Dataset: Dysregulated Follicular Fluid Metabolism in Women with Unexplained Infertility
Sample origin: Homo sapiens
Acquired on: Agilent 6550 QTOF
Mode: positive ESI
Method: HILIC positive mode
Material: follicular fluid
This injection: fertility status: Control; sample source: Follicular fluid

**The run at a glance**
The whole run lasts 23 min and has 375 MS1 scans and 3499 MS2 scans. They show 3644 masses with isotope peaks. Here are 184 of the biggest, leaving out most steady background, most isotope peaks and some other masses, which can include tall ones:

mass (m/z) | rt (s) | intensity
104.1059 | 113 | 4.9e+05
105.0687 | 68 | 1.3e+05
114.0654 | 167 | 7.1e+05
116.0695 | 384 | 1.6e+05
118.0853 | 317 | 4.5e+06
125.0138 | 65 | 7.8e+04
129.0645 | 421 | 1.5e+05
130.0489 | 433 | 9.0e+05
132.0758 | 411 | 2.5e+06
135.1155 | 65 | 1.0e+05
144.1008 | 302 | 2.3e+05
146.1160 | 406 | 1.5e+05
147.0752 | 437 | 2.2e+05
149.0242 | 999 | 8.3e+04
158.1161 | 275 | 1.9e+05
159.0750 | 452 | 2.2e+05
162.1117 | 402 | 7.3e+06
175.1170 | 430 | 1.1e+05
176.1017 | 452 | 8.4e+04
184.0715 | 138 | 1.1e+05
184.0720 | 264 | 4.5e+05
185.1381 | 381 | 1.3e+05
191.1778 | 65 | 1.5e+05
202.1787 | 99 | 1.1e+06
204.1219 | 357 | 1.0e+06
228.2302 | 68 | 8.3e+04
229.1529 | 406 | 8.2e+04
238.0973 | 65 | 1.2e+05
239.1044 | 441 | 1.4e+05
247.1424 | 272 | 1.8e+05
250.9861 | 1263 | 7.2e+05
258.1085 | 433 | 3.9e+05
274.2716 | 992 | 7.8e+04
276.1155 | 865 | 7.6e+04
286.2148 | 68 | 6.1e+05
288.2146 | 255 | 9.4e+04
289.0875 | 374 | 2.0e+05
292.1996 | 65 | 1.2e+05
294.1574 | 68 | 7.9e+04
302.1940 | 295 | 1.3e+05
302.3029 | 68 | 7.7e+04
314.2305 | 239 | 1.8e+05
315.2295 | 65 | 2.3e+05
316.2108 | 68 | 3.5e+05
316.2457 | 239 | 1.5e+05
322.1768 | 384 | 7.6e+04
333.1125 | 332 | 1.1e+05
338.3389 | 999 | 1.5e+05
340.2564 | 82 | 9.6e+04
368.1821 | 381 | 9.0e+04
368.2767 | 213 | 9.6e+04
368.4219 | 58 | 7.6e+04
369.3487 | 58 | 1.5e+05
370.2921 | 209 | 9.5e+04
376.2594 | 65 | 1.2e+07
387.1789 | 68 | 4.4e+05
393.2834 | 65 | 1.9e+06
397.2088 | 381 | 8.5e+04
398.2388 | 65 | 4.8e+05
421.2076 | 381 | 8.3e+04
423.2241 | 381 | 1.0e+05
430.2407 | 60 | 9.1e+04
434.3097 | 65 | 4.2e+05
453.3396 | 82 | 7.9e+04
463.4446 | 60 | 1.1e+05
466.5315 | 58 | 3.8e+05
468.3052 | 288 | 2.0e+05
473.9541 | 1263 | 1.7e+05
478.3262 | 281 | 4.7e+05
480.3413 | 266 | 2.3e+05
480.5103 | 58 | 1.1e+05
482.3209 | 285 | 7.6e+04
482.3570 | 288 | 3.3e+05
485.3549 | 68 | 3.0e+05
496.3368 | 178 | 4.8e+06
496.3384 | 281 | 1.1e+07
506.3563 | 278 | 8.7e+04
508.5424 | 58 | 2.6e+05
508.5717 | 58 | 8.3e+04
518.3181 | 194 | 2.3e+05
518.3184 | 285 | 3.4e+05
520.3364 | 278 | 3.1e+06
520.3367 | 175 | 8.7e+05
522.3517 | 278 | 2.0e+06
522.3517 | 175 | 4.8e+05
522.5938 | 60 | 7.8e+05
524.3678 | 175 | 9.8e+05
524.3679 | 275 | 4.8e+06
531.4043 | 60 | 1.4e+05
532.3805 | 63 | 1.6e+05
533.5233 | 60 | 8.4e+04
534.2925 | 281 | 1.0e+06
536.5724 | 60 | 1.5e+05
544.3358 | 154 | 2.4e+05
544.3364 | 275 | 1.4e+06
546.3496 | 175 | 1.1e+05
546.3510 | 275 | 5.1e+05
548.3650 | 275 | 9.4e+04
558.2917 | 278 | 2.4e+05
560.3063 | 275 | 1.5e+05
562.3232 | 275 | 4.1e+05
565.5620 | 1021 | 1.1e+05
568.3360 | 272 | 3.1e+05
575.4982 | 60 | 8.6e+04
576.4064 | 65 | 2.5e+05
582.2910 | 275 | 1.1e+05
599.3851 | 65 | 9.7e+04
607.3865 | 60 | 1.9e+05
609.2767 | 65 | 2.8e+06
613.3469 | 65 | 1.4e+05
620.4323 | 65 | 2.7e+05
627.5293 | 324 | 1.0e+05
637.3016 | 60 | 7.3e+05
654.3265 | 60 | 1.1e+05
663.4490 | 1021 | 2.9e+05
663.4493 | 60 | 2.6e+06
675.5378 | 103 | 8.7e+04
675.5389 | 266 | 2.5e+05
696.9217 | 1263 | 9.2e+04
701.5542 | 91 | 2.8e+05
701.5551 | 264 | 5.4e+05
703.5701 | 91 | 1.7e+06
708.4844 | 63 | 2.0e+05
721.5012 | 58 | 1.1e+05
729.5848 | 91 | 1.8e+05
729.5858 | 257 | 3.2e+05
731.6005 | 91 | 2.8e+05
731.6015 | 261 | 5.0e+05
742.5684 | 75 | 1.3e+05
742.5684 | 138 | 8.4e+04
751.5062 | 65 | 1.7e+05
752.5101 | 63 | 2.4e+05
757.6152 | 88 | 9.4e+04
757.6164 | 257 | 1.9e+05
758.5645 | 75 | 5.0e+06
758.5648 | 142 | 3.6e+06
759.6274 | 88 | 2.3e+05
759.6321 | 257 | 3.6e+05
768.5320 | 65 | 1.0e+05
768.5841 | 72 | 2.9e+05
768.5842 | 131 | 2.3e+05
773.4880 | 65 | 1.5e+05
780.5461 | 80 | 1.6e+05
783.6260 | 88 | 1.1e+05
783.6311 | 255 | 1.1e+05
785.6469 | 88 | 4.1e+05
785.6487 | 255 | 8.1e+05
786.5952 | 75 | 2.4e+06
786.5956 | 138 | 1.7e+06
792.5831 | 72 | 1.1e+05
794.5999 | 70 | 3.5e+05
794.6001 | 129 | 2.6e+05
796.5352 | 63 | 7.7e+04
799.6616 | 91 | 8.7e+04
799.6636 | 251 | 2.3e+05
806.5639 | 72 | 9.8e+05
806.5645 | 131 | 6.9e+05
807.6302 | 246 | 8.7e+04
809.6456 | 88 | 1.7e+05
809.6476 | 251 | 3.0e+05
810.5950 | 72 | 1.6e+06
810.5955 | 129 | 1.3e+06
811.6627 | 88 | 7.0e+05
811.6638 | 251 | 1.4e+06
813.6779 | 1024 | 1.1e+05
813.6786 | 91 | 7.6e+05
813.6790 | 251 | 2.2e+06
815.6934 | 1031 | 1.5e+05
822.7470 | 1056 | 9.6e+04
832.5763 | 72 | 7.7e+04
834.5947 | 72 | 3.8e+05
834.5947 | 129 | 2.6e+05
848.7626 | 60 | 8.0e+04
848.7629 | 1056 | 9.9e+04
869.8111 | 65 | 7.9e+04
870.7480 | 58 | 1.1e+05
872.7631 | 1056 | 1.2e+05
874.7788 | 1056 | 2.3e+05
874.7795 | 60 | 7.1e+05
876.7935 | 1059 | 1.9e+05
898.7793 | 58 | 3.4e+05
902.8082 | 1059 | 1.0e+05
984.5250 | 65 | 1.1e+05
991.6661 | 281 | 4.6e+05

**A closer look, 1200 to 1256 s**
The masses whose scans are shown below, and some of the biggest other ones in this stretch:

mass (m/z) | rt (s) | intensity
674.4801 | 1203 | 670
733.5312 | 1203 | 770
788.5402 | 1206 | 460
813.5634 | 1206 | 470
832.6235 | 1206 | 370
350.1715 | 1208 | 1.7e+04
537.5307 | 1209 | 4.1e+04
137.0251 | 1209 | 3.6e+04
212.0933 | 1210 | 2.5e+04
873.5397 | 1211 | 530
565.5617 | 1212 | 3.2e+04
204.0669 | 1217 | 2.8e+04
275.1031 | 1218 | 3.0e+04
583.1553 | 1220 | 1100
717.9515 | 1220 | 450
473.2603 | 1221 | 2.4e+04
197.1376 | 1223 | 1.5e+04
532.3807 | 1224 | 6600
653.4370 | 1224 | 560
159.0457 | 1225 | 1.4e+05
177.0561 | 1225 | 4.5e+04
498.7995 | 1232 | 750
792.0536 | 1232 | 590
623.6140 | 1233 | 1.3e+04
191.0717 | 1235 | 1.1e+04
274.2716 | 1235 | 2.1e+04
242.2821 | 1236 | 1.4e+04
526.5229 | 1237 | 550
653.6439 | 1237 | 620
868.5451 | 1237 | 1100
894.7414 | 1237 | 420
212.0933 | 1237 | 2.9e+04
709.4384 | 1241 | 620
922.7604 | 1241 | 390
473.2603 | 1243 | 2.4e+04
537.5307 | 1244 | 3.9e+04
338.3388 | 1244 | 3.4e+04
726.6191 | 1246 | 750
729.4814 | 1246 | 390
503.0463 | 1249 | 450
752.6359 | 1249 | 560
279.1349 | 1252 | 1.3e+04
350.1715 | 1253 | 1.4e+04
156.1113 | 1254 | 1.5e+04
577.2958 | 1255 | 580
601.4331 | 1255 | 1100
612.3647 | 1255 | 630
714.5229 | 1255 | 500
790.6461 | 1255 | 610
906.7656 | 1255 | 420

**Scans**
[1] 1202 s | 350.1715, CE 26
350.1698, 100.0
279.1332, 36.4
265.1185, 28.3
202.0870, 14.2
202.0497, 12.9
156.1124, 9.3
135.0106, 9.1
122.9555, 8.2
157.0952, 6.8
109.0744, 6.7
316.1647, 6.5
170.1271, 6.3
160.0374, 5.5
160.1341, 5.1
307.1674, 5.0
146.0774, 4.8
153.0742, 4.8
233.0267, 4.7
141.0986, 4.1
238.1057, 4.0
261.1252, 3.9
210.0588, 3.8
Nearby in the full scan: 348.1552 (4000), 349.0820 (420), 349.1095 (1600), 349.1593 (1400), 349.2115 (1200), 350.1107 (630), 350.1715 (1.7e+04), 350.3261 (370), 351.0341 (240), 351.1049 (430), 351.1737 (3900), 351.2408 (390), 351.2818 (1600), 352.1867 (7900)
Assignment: Low-mass fragments fit 170.1271 C8H16N3O+, 157.0952 C7H13N2O2+, 153.0742 C5H13O5+.

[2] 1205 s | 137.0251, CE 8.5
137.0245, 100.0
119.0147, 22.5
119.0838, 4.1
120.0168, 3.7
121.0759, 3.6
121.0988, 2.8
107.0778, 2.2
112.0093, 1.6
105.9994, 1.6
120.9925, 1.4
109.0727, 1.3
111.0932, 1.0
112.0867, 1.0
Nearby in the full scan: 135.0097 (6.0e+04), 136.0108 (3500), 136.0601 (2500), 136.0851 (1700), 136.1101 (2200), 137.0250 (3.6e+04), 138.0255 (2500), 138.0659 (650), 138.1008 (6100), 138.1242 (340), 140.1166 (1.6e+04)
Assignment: C4H9O3S+; most likely C4H8O3S as [M+H]+. No structure assigned. A better scan would help confirm this. (p = 0.71).
Peak assignments: 119.0147 = C4H7O2S+ loss of H2O; 137.0245 = C4H9O3S+ precursor

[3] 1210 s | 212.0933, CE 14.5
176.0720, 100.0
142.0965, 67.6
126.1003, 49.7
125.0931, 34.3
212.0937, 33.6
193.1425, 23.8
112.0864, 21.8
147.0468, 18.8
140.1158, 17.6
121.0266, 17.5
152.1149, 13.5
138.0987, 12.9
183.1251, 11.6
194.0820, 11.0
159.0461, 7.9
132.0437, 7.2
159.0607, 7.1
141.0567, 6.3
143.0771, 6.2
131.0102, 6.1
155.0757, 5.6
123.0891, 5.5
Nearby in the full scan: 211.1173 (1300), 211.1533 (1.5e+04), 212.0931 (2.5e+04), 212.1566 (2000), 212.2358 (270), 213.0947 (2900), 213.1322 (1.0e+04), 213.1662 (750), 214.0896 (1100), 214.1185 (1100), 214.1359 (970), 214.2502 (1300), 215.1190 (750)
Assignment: Losses from the precursor: H2O to 194.0820, 2 H2O to 176.0720.

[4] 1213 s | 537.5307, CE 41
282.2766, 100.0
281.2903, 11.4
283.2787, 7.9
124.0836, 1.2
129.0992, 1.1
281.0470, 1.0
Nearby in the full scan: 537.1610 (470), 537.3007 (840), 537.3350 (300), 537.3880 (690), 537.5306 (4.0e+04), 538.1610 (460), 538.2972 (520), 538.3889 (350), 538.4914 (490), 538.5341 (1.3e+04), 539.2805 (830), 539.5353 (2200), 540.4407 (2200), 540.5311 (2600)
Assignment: Tentatively N-[2-(hexadecanoylamino)ethyl]hexadecanamide, CCCCCCCCCCCCCCCC(=O)NCCNC(=O)CCCCCCCCCCCCCCC or a related isomer (C34H68N2O2, [M+H]+). (p = 0.67).
Peak assignments: 282.2766 = C18H36NO+

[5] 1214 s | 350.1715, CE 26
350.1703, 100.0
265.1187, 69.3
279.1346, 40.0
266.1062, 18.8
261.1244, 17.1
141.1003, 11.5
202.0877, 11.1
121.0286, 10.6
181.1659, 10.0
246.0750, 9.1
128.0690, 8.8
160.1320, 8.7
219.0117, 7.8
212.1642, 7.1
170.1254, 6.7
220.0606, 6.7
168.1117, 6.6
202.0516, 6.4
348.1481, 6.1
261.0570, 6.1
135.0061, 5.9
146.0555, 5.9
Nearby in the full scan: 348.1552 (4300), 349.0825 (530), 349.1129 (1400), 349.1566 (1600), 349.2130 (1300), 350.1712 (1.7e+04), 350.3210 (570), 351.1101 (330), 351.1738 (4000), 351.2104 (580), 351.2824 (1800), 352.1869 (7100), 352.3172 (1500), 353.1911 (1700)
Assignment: Low-mass fragments fit 168.1117 C8H14N3O+, 160.1320 C8H18NO2+, 141.1003 C7H13N2O+, 128.0690 C6H10NO2+. Ranked ion formulas (unconfirmed): C14H28N3O5S+, score 0.15.

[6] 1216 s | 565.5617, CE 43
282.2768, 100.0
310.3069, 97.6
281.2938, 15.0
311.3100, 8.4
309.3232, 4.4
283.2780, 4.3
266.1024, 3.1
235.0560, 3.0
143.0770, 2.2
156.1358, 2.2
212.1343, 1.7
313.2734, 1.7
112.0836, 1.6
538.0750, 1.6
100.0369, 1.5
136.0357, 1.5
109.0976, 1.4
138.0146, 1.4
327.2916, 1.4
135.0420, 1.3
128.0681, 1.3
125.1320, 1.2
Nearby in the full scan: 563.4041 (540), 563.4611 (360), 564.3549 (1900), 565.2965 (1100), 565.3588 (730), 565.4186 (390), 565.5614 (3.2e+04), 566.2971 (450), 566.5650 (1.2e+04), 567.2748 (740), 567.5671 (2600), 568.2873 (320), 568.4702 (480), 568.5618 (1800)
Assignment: [M+H]+ of C36H72N2O2; probably N-[2-(hexadecanoylamino)ethyl]octadecanamide, CCCCCCCCCCCCCCCCCC(=O)NCCNC(=O)CCCCCCCCCCCCCCC or a near isomer. (p = 0.71).
Peak assignments: 282.2768 = C18H36NO+; 309.3232 = C20H41N2+; 310.3069 = C20H40NO+

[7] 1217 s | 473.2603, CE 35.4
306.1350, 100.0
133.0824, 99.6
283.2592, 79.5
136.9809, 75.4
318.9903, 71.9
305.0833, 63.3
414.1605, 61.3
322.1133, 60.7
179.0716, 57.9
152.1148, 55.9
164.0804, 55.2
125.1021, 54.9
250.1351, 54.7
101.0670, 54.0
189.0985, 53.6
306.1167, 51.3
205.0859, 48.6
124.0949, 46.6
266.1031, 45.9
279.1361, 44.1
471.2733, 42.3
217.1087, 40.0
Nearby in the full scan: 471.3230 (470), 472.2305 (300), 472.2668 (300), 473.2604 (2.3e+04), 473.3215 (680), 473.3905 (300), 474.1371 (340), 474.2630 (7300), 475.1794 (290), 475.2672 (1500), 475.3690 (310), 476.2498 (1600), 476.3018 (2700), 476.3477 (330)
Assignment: No confident match or formula.

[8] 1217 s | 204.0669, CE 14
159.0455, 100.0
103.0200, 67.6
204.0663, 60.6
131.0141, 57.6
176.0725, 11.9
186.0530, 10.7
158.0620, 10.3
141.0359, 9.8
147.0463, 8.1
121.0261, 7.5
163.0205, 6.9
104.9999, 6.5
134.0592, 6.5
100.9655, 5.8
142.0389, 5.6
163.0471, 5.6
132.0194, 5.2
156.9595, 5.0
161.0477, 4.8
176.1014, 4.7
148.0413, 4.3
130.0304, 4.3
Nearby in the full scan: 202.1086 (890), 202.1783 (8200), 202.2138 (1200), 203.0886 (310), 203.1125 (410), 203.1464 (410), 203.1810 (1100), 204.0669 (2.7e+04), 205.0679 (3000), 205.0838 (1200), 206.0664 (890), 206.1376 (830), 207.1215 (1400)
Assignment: Losses from the precursor: CO to 176.0725, CH3NO to 159.0455, CH2O2 to 158.0620.

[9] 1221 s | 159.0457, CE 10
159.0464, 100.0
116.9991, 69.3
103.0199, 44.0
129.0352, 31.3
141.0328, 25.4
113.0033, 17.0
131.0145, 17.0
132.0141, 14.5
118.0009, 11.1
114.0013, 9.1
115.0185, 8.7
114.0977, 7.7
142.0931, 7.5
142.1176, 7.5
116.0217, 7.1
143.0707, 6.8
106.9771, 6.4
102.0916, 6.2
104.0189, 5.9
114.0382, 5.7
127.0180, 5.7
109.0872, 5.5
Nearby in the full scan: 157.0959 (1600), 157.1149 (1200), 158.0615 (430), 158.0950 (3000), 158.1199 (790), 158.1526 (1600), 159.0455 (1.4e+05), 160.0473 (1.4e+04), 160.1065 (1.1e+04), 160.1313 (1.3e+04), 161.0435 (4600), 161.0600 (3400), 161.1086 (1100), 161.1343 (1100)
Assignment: Losses from the precursor: C2H4 to 131.0145, CH2O to 129.0352, C3H6 to 116.9991, C2H6O to 113.0033. Ranked ion formulas (unconfirmed): C7H11O2S+, score 0.66. Under C7H11O2S+: fragment formulas: 131.0145 C5H7O2S+, 129.0352 C6H9OS+, 116.9991 C4H5O2S+, 103.0199 C4H7OS+.

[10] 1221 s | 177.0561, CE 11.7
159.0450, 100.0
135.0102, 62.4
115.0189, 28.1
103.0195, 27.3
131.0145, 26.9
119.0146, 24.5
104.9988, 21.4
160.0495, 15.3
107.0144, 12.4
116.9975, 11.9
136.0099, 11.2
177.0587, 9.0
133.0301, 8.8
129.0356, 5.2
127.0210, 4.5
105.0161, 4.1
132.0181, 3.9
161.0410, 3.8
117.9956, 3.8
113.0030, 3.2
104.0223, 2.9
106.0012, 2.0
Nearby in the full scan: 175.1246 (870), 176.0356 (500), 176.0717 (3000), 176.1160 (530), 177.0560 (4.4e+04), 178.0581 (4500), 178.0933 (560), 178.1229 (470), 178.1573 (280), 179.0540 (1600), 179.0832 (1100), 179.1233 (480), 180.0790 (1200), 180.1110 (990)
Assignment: Likely aluminium adduct ion: AlC5H12NO4+. (p = 0.73)

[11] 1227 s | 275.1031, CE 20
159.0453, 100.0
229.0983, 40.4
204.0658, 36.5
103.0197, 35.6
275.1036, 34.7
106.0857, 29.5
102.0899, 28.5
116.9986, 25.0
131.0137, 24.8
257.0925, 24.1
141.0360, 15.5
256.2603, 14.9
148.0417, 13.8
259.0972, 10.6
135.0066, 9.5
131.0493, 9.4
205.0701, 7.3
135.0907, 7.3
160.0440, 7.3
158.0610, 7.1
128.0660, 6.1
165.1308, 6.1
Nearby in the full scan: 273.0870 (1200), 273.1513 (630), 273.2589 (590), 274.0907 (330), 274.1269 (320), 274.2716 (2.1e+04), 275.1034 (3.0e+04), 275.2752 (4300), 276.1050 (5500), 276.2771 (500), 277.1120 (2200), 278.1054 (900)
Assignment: Losses from the precursor: H2O to 257.0925, CH2O2 to 229.0983. Low-mass fragments fit 135.0907 C8H11N2+, 102.0899 C5H12NO+.

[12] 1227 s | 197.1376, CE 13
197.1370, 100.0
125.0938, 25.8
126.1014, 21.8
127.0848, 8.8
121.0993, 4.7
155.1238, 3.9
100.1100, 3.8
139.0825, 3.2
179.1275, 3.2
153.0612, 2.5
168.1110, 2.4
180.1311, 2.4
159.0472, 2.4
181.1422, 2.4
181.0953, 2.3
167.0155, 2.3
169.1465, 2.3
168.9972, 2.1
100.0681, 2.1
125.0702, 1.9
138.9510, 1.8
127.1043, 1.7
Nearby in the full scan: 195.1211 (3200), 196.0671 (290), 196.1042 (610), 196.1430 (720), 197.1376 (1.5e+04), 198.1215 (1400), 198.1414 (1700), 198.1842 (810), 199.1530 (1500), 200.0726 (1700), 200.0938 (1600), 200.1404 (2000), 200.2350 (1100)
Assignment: Losses from the precursor: H2O to 179.1275. Low-mass fragments fit 168.1110 C8H14N3O+, 126.1014 C6H12N3+.

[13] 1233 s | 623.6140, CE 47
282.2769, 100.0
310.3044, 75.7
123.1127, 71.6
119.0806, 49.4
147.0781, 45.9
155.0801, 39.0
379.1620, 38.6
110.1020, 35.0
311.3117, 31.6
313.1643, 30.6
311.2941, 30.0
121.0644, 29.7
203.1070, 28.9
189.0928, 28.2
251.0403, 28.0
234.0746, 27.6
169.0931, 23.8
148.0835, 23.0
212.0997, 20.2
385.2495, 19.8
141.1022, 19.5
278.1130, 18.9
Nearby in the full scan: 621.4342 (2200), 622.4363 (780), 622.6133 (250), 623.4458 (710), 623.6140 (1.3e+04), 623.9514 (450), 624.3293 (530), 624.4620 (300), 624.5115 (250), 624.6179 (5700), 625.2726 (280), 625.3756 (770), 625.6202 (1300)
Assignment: Low-mass fragments fit 155.0801 C7H11N2O2+, 119.0806 C4H11N2O2+.

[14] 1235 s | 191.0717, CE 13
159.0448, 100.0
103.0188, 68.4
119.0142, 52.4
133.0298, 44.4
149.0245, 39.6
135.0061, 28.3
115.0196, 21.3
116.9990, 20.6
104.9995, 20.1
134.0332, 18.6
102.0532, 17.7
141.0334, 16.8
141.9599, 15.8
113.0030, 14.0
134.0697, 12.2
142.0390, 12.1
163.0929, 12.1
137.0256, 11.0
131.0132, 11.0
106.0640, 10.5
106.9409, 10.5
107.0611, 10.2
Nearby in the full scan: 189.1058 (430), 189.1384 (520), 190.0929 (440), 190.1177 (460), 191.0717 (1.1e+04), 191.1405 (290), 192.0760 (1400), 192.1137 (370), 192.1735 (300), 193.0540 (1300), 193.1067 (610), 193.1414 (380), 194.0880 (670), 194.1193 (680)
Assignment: Losses from the precursor: CH4O to 159.0448, C3H6 to 149.0245.

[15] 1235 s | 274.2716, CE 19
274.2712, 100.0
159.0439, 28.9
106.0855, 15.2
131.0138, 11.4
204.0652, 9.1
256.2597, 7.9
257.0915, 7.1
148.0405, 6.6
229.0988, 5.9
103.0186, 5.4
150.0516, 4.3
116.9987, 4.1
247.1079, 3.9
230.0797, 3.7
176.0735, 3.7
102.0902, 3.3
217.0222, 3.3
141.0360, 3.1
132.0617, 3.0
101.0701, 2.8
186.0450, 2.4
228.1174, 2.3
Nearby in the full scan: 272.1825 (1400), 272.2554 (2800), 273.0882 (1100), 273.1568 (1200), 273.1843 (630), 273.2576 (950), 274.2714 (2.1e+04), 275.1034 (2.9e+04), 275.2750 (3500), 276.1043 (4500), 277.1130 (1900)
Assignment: C16H36NO2+; most likely C16H35NO2 as [M+H]+. No structure assigned.

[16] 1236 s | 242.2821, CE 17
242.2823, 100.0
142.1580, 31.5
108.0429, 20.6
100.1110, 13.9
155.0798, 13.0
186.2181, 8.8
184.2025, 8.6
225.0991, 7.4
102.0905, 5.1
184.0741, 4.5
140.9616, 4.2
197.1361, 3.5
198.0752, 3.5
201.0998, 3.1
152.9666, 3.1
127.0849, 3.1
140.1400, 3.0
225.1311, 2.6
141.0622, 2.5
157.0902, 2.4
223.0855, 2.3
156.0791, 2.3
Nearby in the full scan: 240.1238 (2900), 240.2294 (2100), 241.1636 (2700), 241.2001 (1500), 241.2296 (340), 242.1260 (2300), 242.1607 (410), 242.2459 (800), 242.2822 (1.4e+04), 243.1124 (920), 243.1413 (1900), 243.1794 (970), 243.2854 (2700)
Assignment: The ion is C16H36N+.

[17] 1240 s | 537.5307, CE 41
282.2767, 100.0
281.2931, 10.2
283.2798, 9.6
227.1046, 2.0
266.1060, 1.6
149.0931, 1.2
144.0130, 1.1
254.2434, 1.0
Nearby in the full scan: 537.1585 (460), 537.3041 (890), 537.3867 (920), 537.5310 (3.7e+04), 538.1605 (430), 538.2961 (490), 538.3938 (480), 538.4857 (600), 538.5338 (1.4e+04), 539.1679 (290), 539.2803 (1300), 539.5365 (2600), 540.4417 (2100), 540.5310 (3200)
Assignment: Tentatively N-[2-(hexadecanoylamino)ethyl]hexadecanamide, CCCCCCCCCCCCCCCC(=O)NCCNC(=O)CCCCCCCCCCCCCCC or a related isomer (C34H68N2O2, [M+H]+). (p = 0.66).
Peak assignments: 281.2931 = C18H37N2+; 282.2767 = C18H36NO+

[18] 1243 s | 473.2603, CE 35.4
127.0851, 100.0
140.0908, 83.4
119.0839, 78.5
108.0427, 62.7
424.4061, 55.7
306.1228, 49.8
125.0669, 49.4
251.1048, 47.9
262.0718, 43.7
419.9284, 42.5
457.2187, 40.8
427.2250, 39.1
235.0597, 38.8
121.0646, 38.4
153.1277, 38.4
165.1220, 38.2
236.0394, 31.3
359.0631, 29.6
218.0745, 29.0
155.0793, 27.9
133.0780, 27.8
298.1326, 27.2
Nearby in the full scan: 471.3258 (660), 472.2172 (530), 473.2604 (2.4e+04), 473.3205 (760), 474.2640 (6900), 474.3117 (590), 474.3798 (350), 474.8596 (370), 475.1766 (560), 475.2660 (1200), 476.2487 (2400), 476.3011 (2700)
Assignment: Low-mass fragments fit 165.1220 C6H17N2O3+, 127.0851 C6H11N2O+, 119.0839 C9H11+.

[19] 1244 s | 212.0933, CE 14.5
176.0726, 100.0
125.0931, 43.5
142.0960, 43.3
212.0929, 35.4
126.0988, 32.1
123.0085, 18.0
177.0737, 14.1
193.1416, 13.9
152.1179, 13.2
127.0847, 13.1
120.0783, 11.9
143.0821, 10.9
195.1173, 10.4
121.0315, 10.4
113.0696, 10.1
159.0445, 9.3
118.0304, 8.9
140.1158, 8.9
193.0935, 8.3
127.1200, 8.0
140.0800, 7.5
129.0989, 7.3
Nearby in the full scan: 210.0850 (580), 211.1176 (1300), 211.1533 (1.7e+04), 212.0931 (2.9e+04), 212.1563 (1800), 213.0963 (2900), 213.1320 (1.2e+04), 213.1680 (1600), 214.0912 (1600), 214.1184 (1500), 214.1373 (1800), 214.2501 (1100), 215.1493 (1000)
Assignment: Losses from the precursor: 2 H2O to 176.0726, C3H9NO2 to 121.0315.

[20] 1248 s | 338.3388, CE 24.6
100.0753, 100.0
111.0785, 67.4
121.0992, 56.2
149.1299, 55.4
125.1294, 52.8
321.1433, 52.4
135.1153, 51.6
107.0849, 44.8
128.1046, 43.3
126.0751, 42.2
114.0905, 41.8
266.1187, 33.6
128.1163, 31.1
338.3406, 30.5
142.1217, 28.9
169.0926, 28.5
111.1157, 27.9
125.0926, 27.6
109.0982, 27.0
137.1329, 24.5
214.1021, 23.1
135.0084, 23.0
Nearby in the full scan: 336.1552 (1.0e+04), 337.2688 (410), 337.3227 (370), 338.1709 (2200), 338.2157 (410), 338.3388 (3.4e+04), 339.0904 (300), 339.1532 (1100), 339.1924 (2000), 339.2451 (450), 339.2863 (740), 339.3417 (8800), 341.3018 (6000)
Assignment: Best ion formula, uncertain: C22H44NO+. Much of the strong signal is not assigned to this ion.

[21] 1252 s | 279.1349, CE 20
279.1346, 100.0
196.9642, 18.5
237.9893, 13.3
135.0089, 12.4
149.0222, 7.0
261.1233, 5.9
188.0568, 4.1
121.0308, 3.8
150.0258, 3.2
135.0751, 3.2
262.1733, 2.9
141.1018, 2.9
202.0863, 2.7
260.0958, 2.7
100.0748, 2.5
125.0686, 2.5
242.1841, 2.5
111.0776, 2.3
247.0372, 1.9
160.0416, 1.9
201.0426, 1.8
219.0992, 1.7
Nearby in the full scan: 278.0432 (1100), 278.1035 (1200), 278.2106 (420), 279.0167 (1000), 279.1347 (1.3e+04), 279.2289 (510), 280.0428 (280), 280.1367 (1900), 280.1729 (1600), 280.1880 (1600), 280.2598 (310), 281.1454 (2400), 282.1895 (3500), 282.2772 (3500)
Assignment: Losses from the precursor: H2O to 261.1233. Low-mass fragments fit 100.0748 C5H10NO+.

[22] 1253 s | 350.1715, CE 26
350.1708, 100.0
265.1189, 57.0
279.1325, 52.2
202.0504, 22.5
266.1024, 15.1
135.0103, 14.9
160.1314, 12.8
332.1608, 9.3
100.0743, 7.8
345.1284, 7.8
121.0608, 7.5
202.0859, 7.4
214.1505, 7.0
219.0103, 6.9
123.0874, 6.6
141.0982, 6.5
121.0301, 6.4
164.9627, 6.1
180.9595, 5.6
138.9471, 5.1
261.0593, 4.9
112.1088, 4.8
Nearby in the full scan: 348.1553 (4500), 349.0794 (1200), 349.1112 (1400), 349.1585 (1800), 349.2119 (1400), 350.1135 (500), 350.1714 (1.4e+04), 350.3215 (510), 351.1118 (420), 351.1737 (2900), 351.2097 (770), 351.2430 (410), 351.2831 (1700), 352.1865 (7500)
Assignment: Losses from the precursor: H2O to 332.1608. Low-mass fragments fit 160.1314 C8H18NO2+, 100.0743 C5H10NO+.

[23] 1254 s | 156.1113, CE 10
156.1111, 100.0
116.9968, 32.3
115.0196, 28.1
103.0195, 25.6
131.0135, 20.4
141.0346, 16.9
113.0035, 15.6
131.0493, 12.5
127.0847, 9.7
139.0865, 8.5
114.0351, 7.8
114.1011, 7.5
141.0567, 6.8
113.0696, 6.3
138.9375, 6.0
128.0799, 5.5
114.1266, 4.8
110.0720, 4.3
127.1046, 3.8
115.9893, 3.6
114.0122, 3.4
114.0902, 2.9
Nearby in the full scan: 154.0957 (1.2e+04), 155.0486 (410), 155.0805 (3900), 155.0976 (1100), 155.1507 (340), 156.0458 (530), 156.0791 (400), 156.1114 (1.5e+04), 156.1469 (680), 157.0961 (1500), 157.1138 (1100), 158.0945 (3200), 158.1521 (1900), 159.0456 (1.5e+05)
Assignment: Losses from the precursor: C2H4 to 128.0799, C2H2O to 114.1011. Low-mass fragments fit 114.1011 C5H12N3+, 114.0902 C6H12NO+, 113.0696 C5H9N2O+.

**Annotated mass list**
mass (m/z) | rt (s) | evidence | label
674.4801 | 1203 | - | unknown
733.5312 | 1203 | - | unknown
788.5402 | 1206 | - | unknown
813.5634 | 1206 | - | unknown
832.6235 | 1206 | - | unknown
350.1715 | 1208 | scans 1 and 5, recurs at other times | unknown (perhaps background, or a peak's tail)
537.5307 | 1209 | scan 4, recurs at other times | tentatively N-[2-(hexadecanoylamino)ethyl]hexadecanamide or an isomer, C34H68N2O2 [M+H]+, usually a lab contaminant (perhaps background, or a peak's tail)
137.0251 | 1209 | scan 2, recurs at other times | probably C4H8O3S [M+H]+ (perhaps background, or a peak's tail)
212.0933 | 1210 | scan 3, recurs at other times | unknown (perhaps background, or a peak's tail)
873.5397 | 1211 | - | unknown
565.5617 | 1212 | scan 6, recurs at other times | likely N-[2-(hexadecanoylamino)ethyl]octadecanamide or an isomer, C36H72N2O2 [M+H]+, usually a lab contaminant (perhaps background, or a peak's tail)
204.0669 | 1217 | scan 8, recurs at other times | unknown (perhaps background, or a peak's tail)
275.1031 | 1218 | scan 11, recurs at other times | unknown (perhaps background, or a peak's tail)
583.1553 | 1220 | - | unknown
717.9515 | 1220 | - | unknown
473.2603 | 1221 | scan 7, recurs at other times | unknown (perhaps background, or a peak's tail)
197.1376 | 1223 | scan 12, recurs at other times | unknown (perhaps background, or a peak's tail)
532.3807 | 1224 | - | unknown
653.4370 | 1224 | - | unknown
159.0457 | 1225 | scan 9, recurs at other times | unknown (perhaps background, or a peak's tail)
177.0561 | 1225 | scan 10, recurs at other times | probably an aluminium adduct ion (perhaps background, or a peak's tail)
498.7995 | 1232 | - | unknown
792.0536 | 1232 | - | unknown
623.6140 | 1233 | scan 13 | unknown
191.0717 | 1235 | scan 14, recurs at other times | unknown (perhaps background, or a peak's tail)
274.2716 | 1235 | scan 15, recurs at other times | probably C16H35NO2 [M+H]+ (perhaps background, or a peak's tail)
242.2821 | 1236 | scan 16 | probably C16H36N+
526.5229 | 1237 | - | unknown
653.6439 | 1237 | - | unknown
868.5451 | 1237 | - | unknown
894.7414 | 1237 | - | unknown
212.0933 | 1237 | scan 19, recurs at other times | unknown (perhaps background, or a peak's tail)
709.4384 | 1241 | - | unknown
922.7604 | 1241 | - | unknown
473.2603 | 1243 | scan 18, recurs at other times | unknown (perhaps background, or a peak's tail)
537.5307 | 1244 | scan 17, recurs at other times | tentatively N-[2-(hexadecanoylamino)ethyl]hexadecanamide or an isomer, C34H68N2O2 [M+H]+, usually a lab contaminant (perhaps background, or a peak's tail)
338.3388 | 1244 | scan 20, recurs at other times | tentatively C22H44NO+ (the spectrum may be mixed) (perhaps background, or a peak's tail)
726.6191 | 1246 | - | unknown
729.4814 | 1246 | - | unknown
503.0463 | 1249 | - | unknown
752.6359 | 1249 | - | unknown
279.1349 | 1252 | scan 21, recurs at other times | unknown (perhaps background, or a peak's tail)
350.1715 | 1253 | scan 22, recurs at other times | unknown (perhaps background, or a peak's tail)
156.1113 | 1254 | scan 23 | unknown
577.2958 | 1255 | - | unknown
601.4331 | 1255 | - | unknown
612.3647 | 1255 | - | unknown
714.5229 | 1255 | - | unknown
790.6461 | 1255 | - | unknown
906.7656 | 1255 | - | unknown